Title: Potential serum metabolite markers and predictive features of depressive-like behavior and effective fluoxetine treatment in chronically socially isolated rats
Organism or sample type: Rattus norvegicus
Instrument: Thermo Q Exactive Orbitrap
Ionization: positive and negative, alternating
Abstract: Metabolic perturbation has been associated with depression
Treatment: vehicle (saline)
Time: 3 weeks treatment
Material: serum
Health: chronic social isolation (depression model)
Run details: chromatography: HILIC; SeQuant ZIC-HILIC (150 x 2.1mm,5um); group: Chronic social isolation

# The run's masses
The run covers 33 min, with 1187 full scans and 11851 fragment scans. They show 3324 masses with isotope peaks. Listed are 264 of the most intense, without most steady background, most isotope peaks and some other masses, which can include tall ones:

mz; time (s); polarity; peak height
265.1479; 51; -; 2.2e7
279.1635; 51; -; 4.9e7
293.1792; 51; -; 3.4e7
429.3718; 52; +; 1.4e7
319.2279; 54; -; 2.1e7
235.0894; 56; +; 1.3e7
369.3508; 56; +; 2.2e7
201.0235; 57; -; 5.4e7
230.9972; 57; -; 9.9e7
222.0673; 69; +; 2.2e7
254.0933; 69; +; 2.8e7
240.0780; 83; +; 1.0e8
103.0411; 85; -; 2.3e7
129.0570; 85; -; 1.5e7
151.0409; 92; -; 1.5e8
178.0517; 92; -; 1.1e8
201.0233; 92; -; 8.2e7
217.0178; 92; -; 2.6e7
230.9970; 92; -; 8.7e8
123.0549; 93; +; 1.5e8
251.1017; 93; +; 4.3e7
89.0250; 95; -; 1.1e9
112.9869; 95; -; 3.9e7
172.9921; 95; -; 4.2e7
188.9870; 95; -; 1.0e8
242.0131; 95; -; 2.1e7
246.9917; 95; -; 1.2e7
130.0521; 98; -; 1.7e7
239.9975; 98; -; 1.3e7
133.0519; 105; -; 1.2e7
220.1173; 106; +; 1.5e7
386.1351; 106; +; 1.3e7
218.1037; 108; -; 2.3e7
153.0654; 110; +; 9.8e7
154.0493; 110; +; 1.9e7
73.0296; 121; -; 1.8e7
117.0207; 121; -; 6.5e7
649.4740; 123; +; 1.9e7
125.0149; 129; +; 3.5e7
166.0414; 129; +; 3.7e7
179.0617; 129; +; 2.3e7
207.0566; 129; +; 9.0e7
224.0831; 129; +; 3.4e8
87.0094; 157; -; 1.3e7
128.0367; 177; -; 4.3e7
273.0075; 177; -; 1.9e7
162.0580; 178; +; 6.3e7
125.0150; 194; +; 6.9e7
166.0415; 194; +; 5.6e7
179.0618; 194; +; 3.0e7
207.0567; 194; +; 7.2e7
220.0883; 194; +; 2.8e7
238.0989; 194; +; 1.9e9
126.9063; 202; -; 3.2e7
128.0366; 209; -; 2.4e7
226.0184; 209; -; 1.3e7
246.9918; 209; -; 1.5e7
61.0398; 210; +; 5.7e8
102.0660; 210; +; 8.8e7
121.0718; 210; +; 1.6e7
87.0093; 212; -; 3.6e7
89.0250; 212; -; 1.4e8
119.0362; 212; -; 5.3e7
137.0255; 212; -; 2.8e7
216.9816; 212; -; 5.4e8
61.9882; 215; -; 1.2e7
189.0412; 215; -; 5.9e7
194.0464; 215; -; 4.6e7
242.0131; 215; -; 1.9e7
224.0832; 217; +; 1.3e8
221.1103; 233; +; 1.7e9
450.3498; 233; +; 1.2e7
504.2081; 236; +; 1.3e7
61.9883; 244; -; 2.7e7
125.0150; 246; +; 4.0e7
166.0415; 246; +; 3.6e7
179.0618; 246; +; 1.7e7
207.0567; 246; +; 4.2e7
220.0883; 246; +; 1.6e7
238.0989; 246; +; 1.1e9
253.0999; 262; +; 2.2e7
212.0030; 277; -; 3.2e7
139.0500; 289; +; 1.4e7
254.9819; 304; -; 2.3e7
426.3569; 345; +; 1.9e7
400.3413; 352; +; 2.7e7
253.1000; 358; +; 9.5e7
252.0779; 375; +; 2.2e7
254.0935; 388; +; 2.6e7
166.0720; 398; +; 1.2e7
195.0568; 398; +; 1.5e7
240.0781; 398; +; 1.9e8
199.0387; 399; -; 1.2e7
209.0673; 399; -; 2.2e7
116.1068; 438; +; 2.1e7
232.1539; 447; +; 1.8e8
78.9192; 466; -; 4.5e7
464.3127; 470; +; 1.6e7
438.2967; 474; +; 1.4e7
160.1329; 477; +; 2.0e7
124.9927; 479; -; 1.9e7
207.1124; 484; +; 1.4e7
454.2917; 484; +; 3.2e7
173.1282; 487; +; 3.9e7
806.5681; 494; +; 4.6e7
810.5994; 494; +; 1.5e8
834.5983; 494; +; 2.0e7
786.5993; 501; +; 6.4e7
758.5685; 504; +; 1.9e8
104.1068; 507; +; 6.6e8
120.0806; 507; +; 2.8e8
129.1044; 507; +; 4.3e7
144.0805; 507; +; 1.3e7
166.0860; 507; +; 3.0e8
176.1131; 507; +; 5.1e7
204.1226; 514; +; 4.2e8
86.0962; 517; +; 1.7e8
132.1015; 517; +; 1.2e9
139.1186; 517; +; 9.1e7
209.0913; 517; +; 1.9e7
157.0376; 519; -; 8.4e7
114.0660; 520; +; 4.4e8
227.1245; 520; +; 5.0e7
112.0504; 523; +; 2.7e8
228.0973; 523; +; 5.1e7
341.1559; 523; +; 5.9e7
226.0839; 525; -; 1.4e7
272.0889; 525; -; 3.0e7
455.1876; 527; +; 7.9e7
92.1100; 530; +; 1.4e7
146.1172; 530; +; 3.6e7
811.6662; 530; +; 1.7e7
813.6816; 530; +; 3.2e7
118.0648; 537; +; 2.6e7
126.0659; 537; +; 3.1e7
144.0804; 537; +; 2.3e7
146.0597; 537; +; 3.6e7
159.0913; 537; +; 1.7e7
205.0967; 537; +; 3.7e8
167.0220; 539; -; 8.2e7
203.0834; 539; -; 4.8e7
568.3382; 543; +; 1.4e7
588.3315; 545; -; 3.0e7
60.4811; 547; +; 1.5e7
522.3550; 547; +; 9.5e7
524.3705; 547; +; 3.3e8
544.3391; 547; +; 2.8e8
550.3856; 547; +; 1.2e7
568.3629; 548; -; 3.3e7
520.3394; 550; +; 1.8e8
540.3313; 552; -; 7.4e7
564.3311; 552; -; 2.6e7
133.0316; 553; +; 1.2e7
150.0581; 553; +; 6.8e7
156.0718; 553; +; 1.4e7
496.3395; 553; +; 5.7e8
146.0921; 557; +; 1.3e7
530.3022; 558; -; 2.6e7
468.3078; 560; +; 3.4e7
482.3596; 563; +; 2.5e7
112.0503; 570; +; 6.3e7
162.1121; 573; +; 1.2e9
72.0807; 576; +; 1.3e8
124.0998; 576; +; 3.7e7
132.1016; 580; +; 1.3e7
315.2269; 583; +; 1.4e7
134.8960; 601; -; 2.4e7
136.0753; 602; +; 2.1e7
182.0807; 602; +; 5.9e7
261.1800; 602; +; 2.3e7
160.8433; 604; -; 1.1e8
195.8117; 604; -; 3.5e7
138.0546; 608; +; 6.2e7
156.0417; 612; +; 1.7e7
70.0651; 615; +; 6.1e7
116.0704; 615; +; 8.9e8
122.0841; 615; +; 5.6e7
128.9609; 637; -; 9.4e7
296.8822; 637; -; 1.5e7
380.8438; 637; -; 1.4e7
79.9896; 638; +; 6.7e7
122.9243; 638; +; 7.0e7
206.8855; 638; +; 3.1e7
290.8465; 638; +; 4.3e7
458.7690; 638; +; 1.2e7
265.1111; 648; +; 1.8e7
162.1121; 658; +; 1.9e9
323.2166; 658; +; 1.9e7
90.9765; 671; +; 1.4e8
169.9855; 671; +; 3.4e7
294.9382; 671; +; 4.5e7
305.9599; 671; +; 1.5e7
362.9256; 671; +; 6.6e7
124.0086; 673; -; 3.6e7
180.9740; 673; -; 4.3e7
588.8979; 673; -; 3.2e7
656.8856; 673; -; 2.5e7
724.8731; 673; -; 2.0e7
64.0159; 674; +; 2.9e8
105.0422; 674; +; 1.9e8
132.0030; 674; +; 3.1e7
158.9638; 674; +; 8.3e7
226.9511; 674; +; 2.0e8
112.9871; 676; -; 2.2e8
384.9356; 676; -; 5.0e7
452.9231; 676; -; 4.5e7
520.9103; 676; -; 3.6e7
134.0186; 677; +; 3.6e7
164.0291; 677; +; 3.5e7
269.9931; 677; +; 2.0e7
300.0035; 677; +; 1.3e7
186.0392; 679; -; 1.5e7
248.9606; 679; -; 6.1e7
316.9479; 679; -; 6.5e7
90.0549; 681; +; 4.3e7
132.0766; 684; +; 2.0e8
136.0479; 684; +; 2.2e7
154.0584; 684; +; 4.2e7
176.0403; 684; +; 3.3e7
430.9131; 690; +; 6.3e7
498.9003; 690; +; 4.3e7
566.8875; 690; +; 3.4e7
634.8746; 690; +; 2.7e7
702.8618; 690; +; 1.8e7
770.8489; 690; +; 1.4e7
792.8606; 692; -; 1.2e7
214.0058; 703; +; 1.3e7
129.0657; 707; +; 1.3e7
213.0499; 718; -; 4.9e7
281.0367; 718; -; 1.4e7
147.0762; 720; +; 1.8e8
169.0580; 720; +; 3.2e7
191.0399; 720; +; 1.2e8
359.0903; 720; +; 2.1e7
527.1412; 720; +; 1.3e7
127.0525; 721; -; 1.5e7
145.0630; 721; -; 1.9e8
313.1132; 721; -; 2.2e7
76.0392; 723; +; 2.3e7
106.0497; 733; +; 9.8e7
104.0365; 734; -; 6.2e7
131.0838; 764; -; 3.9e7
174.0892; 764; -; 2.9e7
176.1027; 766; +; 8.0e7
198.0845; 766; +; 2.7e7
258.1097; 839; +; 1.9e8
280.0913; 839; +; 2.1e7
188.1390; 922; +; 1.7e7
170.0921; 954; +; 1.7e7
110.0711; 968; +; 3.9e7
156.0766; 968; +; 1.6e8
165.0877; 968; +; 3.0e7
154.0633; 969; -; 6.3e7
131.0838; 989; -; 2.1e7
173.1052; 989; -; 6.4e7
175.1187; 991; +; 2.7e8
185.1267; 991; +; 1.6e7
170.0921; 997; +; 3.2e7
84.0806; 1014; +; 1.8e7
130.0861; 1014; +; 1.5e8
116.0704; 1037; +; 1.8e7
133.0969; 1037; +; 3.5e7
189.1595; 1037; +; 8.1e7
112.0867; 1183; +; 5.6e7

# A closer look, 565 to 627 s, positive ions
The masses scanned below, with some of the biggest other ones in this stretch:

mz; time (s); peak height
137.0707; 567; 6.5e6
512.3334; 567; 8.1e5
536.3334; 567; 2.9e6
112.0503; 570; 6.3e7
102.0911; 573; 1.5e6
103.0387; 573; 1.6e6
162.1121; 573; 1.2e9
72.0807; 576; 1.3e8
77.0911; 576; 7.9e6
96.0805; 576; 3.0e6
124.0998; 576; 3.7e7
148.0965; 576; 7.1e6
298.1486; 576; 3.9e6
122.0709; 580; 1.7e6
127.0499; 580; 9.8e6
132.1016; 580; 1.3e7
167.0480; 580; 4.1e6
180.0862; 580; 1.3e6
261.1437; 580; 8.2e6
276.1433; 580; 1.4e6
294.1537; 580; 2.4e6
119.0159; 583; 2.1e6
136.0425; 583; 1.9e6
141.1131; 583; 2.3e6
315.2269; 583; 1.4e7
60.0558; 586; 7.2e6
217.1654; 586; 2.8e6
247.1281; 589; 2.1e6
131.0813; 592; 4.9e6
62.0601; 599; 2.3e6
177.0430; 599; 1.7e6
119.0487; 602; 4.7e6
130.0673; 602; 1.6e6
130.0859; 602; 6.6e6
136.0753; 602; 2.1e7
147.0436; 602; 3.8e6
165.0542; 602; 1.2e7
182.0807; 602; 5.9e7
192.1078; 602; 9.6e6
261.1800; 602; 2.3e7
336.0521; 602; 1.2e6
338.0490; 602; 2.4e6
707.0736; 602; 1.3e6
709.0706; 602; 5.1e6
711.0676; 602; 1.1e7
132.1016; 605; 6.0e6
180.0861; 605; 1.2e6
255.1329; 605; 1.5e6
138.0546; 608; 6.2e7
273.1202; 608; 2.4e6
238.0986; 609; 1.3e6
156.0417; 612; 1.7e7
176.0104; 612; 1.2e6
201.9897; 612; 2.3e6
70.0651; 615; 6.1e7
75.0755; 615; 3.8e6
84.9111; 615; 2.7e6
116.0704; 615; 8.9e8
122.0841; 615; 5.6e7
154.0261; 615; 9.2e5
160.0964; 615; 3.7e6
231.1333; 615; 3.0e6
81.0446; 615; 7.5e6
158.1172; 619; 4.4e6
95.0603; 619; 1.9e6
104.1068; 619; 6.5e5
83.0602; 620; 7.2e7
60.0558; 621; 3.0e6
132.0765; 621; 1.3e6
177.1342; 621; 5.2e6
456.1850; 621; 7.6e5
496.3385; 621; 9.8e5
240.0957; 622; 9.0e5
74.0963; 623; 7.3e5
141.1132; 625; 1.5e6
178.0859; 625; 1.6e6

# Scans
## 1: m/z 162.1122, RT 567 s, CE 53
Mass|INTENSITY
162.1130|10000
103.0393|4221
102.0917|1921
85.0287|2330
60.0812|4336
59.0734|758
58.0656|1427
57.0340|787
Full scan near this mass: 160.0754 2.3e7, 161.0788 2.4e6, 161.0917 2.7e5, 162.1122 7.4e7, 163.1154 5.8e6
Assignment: The ion is C7H16NO3+. (p = 1.00). Class: Organonitrogen compounds.
Peaks:
- 57.0340 C3H5O+
- 58.0656 C3H8N+
- 60.0812 C3H10N+
- 85.0287 C4H5O2+
- 102.0917 C5H12NO+ loss of C2H4O2
- 103.0393 C4H7O3+ loss of C3H9N
- 162.1130 precursor

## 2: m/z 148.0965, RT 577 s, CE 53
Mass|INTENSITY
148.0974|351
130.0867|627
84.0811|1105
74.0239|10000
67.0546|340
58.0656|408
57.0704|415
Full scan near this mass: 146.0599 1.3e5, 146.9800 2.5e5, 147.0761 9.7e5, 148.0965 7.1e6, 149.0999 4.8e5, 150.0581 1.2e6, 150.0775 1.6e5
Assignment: [M+H]+ of Hydroxyisoleucine (C6H13NO3); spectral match. CC(O)C(C)C(N)C(=O)O. Class: Organic acids and derivatives / Carboxylic acids and derivatives.
Peaks:
- 57.0704 C4H9+ loss of C2H5NO3
- 58.0656 C3H8N+ loss of C3H6O3
- 67.0546 C5H7+
- 74.0239 C2H4NO2+ loss of C4H10O
- 84.0811 C5H10N+ loss of CH2O2 + H2O
- 130.0867 C6H12NO2+ loss of H2O
- 148.0974 precursor

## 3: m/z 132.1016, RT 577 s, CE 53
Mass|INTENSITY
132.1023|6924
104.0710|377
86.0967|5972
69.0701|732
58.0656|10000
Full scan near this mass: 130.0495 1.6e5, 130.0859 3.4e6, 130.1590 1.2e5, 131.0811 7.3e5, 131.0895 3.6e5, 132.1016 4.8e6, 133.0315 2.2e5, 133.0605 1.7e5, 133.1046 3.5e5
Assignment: The ion is C6H14NO2+. (p = 1.00). Class: Carboxylic acids and derivatives. May be an in-source fragment.
Peaks:
- 58.0656 C3H8N+ loss of C3H6O2
- 69.0701 C5H9+ loss of CH5NO2
- 86.0967 C5H12N+ loss of CH2O2
- 132.1023 precursor

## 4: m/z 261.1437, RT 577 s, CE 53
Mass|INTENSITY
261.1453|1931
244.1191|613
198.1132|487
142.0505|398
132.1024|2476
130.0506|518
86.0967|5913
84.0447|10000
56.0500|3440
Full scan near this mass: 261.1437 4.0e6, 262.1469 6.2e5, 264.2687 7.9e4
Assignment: C11H20N2O5, [M+H]+: gamma-Glutamylleucine or an isomer (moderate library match). CC(C)CC(NC(=O)CCC(N)C(=O)O)C(=O)O. (Organic acids and derivatives / Carboxylic acids and derivatives).
Peaks:
- 56.0500 C3H6N+
- 84.0447 C4H6NO+
- 86.0967 C5H12N+
- 130.0506 C5H8NO3+
- 132.1024 C6H14NO2+
- 142.0505 C6H8NO3+
- 198.1132 C10H16NO3+ loss of CH5NO2
- 244.1191 C11H18NO5+ loss of NH3
- 261.1453 precursor

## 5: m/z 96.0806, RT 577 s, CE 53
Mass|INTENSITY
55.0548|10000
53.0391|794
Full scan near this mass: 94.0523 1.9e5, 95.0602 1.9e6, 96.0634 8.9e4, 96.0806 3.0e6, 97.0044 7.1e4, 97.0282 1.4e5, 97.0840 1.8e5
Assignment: The ion is C6H10N+. (p = 0.99).
Peaks:
- 53.0391 C4H5+ loss of C2H5N
- 55.0548 C4H7+ loss of C2H3N

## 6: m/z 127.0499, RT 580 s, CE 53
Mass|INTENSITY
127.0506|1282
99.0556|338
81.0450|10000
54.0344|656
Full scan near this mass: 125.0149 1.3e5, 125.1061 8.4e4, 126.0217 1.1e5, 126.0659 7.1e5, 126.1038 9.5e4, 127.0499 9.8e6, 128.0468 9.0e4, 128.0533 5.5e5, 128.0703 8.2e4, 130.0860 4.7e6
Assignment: C5H7N2O2+; most likely C5H6N2O2 as [M+H]+. No structure assigned. (p = 1.00). Class: Azoles.
Peaks:
- 54.0344 C3H4N+ loss of C2H3NO2
- 81.0450 C4H5N2+ loss of CH2O2
- 127.0506 precursor
Ranked candidates for C5H6N2O2 [M+H]+:
- 4-imidazoleacetic acid, O=C(O)Cc1cnc[nH]1 0.28
- 4,5-dihydropyrimidine-4-carboxylic acid, O=C(O)C1CC=NC=N1 0.12
- not listed 0.60

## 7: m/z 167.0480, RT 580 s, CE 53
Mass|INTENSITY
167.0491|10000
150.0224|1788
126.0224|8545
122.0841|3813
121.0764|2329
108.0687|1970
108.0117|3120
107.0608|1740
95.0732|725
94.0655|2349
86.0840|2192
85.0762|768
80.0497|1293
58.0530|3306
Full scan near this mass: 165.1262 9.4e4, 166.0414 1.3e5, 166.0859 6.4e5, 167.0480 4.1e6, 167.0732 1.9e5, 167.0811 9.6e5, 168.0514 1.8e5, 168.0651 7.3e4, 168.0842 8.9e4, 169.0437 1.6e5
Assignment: The ion is C4H11N2O3S+. (p = 0.94). Class: Organic sulfonic acids and derivatives.
Peaks:
- 85.0762 C4H9N2+ loss of H2O3S
- 108.0117 C2H6NO2S+ loss of C2H5NO
- 126.0224 C2H8NO3S+ loss of C2H3N
- 150.0224 C4H8NO3S+ loss of NH3
- 167.0491 precursor

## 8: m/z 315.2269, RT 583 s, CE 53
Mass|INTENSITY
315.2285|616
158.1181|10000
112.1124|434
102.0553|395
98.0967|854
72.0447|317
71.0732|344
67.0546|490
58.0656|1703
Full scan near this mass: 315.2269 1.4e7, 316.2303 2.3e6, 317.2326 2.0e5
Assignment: Possibly a dimer, [2M+H]+, monomer C8H15NO2 (ion C16H31N2O4+).
Peaks:
- 58.0656 C3H8N+
- 67.0546 C5H7+
- 98.0967 C6H12N+
- 112.1124 C7H14N+
- 158.1181 C8H16NO2+
- 315.2285 precursor

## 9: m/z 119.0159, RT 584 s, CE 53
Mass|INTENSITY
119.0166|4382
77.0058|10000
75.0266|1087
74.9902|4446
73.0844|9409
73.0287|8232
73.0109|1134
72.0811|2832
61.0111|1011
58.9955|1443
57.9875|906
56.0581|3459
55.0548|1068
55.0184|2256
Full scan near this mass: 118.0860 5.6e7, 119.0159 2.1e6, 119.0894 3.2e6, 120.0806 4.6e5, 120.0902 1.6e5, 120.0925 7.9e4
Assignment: The ion is C4H7O2S+. Another ion of the same compound would help confirm this. (p = 0.93).
Peaks:
- 55.0184 C3H3O+ loss of CH4OS
- 55.0548 C4H7+ loss of O2S
- 58.9955 C2H3S+ loss of C2H4O2
- 61.0111 C2H5S+ loss of C2H2O2
- 73.0109 C3H5S+ loss of CH2O2
- 73.0287 C3H5O2+ loss of CH2S
- 74.9902 C2H3OS+ loss of C2H4O
- 75.0266 C3H7S+ loss of CO2
- 77.0058 C2H5OS+ loss of C2H2O
- 119.0166 precursor

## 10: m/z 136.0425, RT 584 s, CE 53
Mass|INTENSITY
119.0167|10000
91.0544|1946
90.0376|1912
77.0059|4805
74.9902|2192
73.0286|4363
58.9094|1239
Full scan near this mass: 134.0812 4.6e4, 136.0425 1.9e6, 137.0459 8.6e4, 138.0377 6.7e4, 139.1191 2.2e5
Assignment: Likely Methylcysteine, CSCC(N)C(=O)O (C4H9NO2S, [M+H]+). (p = 0.85). Class: Carboxylic acids and derivatives.
Peaks:
- 73.0286 C3H5O2+ loss of CH5NS
- 74.9902 C2H3OS+ loss of C2H7NO
- 77.0059 C2H5OS+ loss of C2H5NO
- 90.0376 C3H8NS+ loss of CH2O2
- 119.0167 C4H7O2S+ loss of NH3
Ranked candidates for C4H9NO2S [M+H]+:
- Methylcysteine, CSCC(N)C(=O)O 0.85
- not listed 0.15

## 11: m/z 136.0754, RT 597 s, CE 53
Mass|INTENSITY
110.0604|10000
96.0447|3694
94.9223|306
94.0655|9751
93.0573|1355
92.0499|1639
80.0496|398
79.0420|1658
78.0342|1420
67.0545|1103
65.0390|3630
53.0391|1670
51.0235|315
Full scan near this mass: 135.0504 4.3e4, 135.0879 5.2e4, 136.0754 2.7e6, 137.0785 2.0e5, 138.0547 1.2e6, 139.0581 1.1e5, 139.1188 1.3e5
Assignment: The ion is C8H10NO+. May be an in-source fragment. (p = 1.00).
Peaks:
- 53.0391 C4H5+ loss of C4H5NO
- 65.0390 C5H5+ loss of C3H5NO
- 67.0545 C5H7+ loss of C3H3NO
- 78.0342 C5H4N+ loss of C3H6O
- 79.0420 C5H5N+•
- 92.0499 C6H6N+ loss of C2H4O
- 93.0573 C6H7N+•
- 94.0655 C6H8N+ loss of C2H2O
- 96.0447 C5H6NO+ loss of C3H4
- 110.0604 C6H8NO+ loss of C2H2

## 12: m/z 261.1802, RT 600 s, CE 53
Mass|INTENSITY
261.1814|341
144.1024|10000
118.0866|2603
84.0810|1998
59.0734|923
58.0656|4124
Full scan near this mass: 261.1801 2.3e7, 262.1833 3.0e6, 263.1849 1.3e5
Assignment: Best ion formula, uncertain: C12H25N2O4+. (p = 0.52).
Peaks:
- 58.0656 C3H8N+
- 84.0810 C5H10N+
- 118.0866 C5H12NO2+
- 144.1024 C7H14NO2+
- 261.1814 precursor

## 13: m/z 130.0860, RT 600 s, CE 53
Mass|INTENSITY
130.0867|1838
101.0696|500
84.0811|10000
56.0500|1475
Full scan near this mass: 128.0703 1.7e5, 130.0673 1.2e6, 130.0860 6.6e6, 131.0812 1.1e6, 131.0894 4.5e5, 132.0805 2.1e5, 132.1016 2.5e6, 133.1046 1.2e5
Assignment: C6H12NO2+; most likely C6H11NO2 as [M+H]+. No structure assigned. (p = 0.88). Class: Carboxylic acids and derivatives.
Peaks:
- 56.0500 C3H6N+ loss of C3H6O2
- 84.0811 C5H10N+ loss of CH2O2
- 130.0867 precursor
Ranked candidates for C6H11NO2 [M+H]+:
- Pipecolic acid, O=C(O)C1CCCCN1 0.27
- not listed 0.73

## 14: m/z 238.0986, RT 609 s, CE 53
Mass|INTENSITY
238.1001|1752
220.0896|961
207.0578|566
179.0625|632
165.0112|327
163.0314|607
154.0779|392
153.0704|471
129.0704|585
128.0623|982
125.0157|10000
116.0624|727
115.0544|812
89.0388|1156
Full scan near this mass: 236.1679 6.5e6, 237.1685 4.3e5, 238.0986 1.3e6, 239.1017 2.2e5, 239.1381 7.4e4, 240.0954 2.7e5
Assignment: [M+H]+ of C13H16ClNO. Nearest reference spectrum Ketamine, c1(Cl)ccccc1C1(NC)CCCCC1=O; the fit is partial, so an isomer is as likely. Class: Benzenoids / Benzene and substituted derivatives.
Peaks:
- 89.0388 C7H5+
- 115.0544 C9H7+
- 125.0157 C7H6Cl+
- 129.0704 C10H9+
- 163.0314 C10H8Cl+ loss of C3H9NO
- 165.0112 C9H6ClO+ loss of C4H11N
- 238.1001 precursor

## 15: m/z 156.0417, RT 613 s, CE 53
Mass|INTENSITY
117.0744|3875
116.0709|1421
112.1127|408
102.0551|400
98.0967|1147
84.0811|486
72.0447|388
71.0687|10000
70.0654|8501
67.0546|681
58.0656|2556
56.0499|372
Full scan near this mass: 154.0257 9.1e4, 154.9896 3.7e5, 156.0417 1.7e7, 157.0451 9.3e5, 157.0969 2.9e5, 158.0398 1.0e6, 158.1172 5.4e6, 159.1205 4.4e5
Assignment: C5H11KNO2+; most likely C5H11NO2 as [M+K]+. No structure assigned. Much of the strong signal is not assigned to this ion.

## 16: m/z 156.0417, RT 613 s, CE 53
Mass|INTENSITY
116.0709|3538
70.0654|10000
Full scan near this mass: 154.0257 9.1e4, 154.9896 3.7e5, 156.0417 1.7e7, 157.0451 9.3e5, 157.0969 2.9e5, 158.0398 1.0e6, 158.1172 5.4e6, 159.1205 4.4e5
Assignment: C5H11KNO2+; most likely C5H11NO2 as [M+K]+. No structure assigned. A better scan would help confirm this. (p = 0.74).
Peaks:
- 70.0654 C4H8N+ loss of CH3KO2
- 116.0709 C5H10NO2+ loss of HK

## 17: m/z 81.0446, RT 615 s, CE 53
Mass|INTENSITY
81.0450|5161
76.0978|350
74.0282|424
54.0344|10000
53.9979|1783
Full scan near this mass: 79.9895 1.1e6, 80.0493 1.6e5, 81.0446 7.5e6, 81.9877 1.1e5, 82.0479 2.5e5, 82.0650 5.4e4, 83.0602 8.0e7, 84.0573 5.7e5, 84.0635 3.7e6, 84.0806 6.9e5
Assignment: C4H5N2+; most likely C4H4N2 as [M+H]+. No structure assigned. (p = 0.93).
Peaks:
- 54.0344 C3H4N+ loss of HCN
- 81.0450 precursor
Ranked candidates for C4H4N2 [M+H]+:
- Pyrimidine, c1cncnc1 0.37
- Pyrazine, c1cnccn1 0.30
- Pyridazine, c1ccnnc1 0.10
- not listed 0.23

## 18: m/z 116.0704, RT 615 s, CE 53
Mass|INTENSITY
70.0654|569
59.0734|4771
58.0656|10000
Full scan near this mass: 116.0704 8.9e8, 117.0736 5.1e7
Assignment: The ion is C5H10NO2+. (p = 1.00).
Peaks:
- 58.0656 C3H8N+ loss of C2H2O2
- 70.0654 C4H8N+ loss of CH2O2

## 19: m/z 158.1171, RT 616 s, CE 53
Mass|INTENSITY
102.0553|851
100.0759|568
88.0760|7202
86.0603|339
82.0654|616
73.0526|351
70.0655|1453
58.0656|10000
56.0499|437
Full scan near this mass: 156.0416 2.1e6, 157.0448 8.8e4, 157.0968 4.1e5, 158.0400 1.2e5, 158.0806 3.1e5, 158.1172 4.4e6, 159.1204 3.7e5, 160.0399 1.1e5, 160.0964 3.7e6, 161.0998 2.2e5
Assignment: The ion is C8H16NO2+. (p = 0.99).
Peaks:
- 56.0499 C3H6N+
- 58.0656 C3H8N+
- 70.0655 C4H8N+ loss of C4H8O2
- 82.0654 C5H8N+ loss of C3H8O2
- 88.0760 C4H10NO+ loss of C4H6O
- 100.0759 C5H10NO+ loss of C3H6O
- 102.0553 C4H8NO2+ loss of C4H8

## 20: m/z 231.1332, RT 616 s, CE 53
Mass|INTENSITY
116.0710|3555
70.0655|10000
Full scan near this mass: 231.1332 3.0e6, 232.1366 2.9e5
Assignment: Comes out with scan 18, and the two masses fit one molecule, C5H9NO2, as [M+H]+ there and [2M+H]+ here. So this ion is probably C10H19N2O4+.
Peaks:
- 70.0655 C4H8N+
- 116.0710 C5H10NO2+
Ranked candidates for C5H9NO2 [2M+H]+:
- norcoronamic acid, CC1CC1(N)C(=O)O 0.04
- Allylglycine, C=CCC(N)C(=O)O 0.04
- 2-amino-3-methylbut-3-enoic acid, C=C(C)C(N)C(=O)O 0.04
- 1-Aminocyclobutanecarboxylic acid, NC1(C(=O)O)CCC1 0.03
- not listed 0.85

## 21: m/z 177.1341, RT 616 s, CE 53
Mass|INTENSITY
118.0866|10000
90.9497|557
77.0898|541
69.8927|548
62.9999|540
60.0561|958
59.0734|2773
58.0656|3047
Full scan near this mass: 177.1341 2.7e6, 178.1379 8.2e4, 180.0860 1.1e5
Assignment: Best ion formula, uncertain: C6H17N4O2+. (p = 0.63).
Peaks:
- 58.0656 C3H8N+
- 118.0866 C5H12NO2+ loss of CH5N3

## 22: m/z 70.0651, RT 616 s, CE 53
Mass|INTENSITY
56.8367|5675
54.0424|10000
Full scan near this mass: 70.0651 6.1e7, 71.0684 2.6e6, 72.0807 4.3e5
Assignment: The ion is C4H8N+. A better scan would help confirm this.

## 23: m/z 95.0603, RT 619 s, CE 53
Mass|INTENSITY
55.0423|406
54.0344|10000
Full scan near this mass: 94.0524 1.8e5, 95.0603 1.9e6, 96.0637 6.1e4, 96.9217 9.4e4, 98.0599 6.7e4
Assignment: The ion is C5H7N2+. (p = 0.96).
Peaks:
- 54.0344 C3H4N+ loss of C2H3N

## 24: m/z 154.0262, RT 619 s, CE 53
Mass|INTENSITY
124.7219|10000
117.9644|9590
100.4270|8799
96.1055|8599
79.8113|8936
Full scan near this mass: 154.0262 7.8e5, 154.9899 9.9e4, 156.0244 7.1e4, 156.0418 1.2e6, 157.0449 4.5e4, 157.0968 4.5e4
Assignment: Comes out with scan 18, and together they fit one molecule, C5H9NO2, as [M+H]+ there and [M+K]+ here. So this ion is probably C5H9KNO2+.

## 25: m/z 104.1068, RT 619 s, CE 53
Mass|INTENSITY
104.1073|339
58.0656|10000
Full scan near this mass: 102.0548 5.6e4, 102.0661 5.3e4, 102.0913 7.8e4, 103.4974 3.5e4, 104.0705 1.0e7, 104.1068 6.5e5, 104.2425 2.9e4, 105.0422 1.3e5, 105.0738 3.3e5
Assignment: The ion is C5H14NO+. (p = 1.00). Class: Organonitrogen compounds.
Peaks:
- 58.0656 C3H8N+ loss of C2H6O
- 104.1073 precursor

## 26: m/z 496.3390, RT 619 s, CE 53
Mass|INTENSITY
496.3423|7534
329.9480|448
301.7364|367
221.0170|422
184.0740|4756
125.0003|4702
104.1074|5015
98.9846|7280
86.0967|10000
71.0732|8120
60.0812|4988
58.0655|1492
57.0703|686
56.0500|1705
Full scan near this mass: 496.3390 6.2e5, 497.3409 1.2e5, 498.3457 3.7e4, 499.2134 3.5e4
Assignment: Level 3: LPC 16:0 | C24H50NO7P | [M+H]+. The spectrum gives chain length, not branching or attachment site.
Peaks:
- 56.0500 C3H6N+
- 57.0703 C4H9+
- 58.0655 C3H8N+
- 60.0812 C3H10N+
- 86.0967 C5H12N+
- 98.9846 H4O4P+
- 104.1074 C5H14NO+
- 125.0003 C2H6O4P+
- 184.0740 C5H15NO4P+
- 496.3423 precursor

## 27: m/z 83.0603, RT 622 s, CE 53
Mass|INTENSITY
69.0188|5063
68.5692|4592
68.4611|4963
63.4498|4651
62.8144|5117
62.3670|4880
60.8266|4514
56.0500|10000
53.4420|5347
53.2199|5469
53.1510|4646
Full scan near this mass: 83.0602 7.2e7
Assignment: C4H7N2+; most likely C4H6N2 as [M+H]+. No structure assigned. Much of the strong signal is not assigned to this ion.

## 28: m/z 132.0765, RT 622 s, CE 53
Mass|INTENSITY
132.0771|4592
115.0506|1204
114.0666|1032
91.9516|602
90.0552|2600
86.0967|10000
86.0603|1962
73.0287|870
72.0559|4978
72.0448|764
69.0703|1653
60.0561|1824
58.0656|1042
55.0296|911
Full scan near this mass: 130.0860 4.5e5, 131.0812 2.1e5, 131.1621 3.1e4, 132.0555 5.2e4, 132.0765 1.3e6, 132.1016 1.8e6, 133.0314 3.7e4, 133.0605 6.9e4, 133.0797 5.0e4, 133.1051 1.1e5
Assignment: Likely 3-Guanidinopropionic acid, NC(N)=NCCC(=O)O (C4H9N3O2, [M+H]+). The spectrum may be mixed.

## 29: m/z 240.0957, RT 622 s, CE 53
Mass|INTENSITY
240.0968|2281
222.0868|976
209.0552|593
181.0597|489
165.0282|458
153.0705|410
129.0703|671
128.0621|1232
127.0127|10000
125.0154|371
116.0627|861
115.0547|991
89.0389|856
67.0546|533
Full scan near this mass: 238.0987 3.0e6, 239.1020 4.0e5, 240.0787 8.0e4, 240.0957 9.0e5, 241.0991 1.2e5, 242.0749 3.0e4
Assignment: The ion is C13H17ClNO+. The selected precursor is its M+2 isotope peak.

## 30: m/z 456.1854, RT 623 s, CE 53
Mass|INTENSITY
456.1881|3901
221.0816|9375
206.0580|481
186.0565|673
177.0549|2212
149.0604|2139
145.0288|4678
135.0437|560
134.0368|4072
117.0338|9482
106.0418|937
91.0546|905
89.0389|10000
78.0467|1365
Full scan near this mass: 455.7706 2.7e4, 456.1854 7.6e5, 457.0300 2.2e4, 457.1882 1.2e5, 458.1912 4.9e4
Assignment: Formula C21H26O10 ([M+NH4]+), rings plus double bonds: 9. No structure assigned.
Peaks:
- 78.0467 C6H6+•
- 89.0389 C7H5+
- 91.0546 C7H7+
- 117.0338 C8H5O+
- 134.0368 C8H6O2+•
- 135.0437 C8H7O2+
- 145.0288 C9H5O2+
- 149.0604 C9H9O2+
- 177.0549 C10H9O3+
- 186.0565 C11H8NO2+
- 221.0816 C12H13O4+
- 456.1881 precursor

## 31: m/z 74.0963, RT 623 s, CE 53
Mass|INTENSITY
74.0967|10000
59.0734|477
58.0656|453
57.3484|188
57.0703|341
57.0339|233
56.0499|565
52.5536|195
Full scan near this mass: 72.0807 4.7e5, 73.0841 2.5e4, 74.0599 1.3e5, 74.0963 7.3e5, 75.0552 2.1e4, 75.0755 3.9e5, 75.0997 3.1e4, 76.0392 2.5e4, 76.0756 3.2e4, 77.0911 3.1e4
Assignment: The ion is C4H12N+. (p = 1.00). Class: Organonitrogen compounds.
Peaks:
- 57.0703 C4H9+ loss of NH3
- 58.0656 C3H8N+ loss of CH4
- 74.0967 precursor

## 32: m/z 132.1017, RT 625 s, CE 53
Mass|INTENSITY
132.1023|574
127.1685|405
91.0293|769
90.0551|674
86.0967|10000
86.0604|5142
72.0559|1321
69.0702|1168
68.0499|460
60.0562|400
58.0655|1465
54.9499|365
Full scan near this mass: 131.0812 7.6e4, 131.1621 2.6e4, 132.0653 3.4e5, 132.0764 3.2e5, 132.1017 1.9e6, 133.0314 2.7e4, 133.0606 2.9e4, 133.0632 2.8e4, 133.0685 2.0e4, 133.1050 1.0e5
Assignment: [M+H]+ of C6H13NO2; a weak lead is Leucine, CC(C)CC(N)C(=O)O or something close to it. (p = 0.68). Class: Carboxylic acids and derivatives.
Peaks:
- 58.0655 C3H8N+ loss of C3H6O2
- 68.0499 C4H6N+
- 69.0702 C5H9+ loss of CH5NO2
- 86.0604 C4H8NO+ loss of C2H6O
- 86.0967 C5H12N+ loss of CH2O2
- 90.0551 C3H8NO2+ loss of C3H6
- 132.1023 precursor

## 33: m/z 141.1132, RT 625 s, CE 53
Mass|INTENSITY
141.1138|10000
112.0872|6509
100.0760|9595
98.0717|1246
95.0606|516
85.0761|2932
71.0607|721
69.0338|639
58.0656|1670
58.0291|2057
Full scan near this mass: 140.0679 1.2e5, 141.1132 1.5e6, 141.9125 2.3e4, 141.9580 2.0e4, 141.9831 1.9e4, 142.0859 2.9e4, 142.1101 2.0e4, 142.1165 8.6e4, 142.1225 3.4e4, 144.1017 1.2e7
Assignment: The ion is C6H13N4+. (p = 0.99). Class: Diazinanes.
Peaks:
- 58.0656 C3H8N+ loss of C3H5N3
- 71.0607 C3H7N2+ loss of C3H6N2
- 85.0761 C4H9N2+ loss of C2H4N2
- 95.0606 C5H7N2+ loss of CH6N2
- 98.0717 C4H8N3+ loss of C2H5N
- 112.0872 C5H10N3+ loss of CH3N
- 141.1138 precursor

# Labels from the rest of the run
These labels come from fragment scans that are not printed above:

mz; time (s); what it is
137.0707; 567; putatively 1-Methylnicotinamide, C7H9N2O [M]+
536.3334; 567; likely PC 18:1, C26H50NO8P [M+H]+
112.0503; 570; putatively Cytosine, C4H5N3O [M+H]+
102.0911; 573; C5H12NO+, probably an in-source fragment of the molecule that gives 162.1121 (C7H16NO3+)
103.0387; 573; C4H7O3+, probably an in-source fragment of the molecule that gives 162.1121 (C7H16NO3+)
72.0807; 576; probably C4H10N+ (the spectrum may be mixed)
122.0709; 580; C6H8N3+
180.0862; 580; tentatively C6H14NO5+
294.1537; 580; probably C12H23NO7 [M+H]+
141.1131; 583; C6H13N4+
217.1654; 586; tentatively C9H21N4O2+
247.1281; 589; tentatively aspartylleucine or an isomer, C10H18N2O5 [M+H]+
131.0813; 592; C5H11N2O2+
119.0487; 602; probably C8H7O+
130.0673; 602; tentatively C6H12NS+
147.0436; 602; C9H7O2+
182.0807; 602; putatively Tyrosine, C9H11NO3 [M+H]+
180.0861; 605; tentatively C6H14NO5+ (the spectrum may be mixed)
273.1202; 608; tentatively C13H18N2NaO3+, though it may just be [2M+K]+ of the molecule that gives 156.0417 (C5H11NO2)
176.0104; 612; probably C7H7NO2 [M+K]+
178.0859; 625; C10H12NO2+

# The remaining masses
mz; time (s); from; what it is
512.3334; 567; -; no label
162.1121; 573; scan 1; C7H16NO3+
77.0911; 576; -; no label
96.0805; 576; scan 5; C6H10N+
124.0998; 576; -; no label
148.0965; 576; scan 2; putatively Hydroxyisoleucine, C6H13NO3 [M+H]+
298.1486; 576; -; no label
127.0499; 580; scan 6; probably C5H6N2O2 [M+H]+
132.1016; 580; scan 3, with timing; C6H14NO2+, probably an in-source fragment of the molecule that gives 261.1437 (tentatively gamma-Glutamylleucine or an isomer)
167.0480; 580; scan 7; C4H11N2O3S+
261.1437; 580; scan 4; tentatively gamma-Glutamylleucine or an isomer, C11H20N2O5 [M+H]+
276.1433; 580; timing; probably [M+H-H2O]+ of the molecule that gives 294.1537 (C12H23NO7)
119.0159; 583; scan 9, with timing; probably [M+H-NH3]+ of the molecule that gives 136.0425 (likely Methylcysteine)
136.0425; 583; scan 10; likely Methylcysteine, C4H9NO2S [M+H]+
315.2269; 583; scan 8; C16H31N2O4+
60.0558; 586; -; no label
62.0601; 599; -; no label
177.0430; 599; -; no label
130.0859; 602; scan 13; probably C6H11NO2 [M+H]+
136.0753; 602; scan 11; C8H10NO+
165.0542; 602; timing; probably [M+H-NH3]+ of the molecule that gives 182.0807 (putatively Tyrosine)
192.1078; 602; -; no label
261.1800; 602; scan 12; tentatively C12H25N2O4+
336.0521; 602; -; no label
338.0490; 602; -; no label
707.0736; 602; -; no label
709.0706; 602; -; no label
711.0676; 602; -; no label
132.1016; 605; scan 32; tentatively Leucine or an isomer, C6H13NO2 [M+H]+
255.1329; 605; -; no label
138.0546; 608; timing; probably [M+H]+ of the molecule that gives 176.0104 (C7H7NO2)
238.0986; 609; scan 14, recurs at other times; tentatively Ketamine or an isomer, C13H16ClNO [M+H]+ (perhaps background, or a peak's tail)
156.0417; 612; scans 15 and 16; probably C5H11NO2 [M+K]+ (the spectrum may be mixed)
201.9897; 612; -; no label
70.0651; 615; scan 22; probably C4H8N+
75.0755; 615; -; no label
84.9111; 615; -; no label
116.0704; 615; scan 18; C5H10NO2+, which with 154.0261 and 231.1333 fits [M+H]+ of C5H9NO2
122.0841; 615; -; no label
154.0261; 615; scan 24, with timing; probably [M+K]+ of the molecule that gives 116.0704 (C5H9NO2)
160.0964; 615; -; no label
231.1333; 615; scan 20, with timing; probably [2M+H]+ of the molecule that gives 116.0704 (C5H9NO2)
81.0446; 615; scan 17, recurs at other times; probably C4H4N2 [M+H]+ (perhaps background, or a peak's tail)
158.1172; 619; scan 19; C8H16NO2+
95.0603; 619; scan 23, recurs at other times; C5H7N2+ (perhaps background, or a peak's tail)
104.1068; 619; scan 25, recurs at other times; C5H14NO+ (perhaps background, or a peak's tail)
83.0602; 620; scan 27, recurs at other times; probably C4H6N2 [M+H]+ (the spectrum may be mixed) (perhaps background, or a peak's tail)
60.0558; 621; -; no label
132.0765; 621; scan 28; likely 3-Guanidinopropionic acid, C4H9N3O2 [M+H]+ (the spectrum may be mixed)
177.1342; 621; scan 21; tentatively C6H17N4O2+
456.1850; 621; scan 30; probably C21H26O10 [M+NH4]+
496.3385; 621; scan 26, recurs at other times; LPC 16:0, C24H50NO7P [M+H]+ (perhaps background, or a peak's tail)
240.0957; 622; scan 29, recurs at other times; perhaps an isotope peak of C13H17ClNO+ (perhaps background, or a peak's tail)
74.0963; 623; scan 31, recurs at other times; C4H12N+ (perhaps background, or a peak's tail)
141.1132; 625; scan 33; C6H13N4+

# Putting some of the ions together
- At 580 s, 2 masses probably come from one molecule, tentatively gamma-Glutamylleucine or an isomer (C11H20N2O5): 261.1437 [M+H]+ and 132.1016 fragment.
- At 580 s, 2 masses probably come from one molecule, C12H23NO7: 294.1537 [M+H]+ and 276.1433 [M+H-H2O]+.
- At 583 s, 2 masses probably come from one molecule, likely Methylcysteine (C4H9NO2S): 136.0425 [M+H]+ and 119.0159 [M+H-NH3]+.
- At 602 s, 2 masses probably come from one molecule, putatively Tyrosine (C9H11NO3): 182.0807 [M+H]+ and 165.0542 [M+H-NH3]+.
- At 612 s, 2 masses probably come from one molecule, C7H7NO2: 176.0104 [M+K]+ and 138.0546 [M+H]+.
- At 615 s, 3 masses probably come from one molecule, C5H9NO2: 116.0704 [M+H]+, 154.0261 [M+K]+ and 231.1333 [2M+H]+.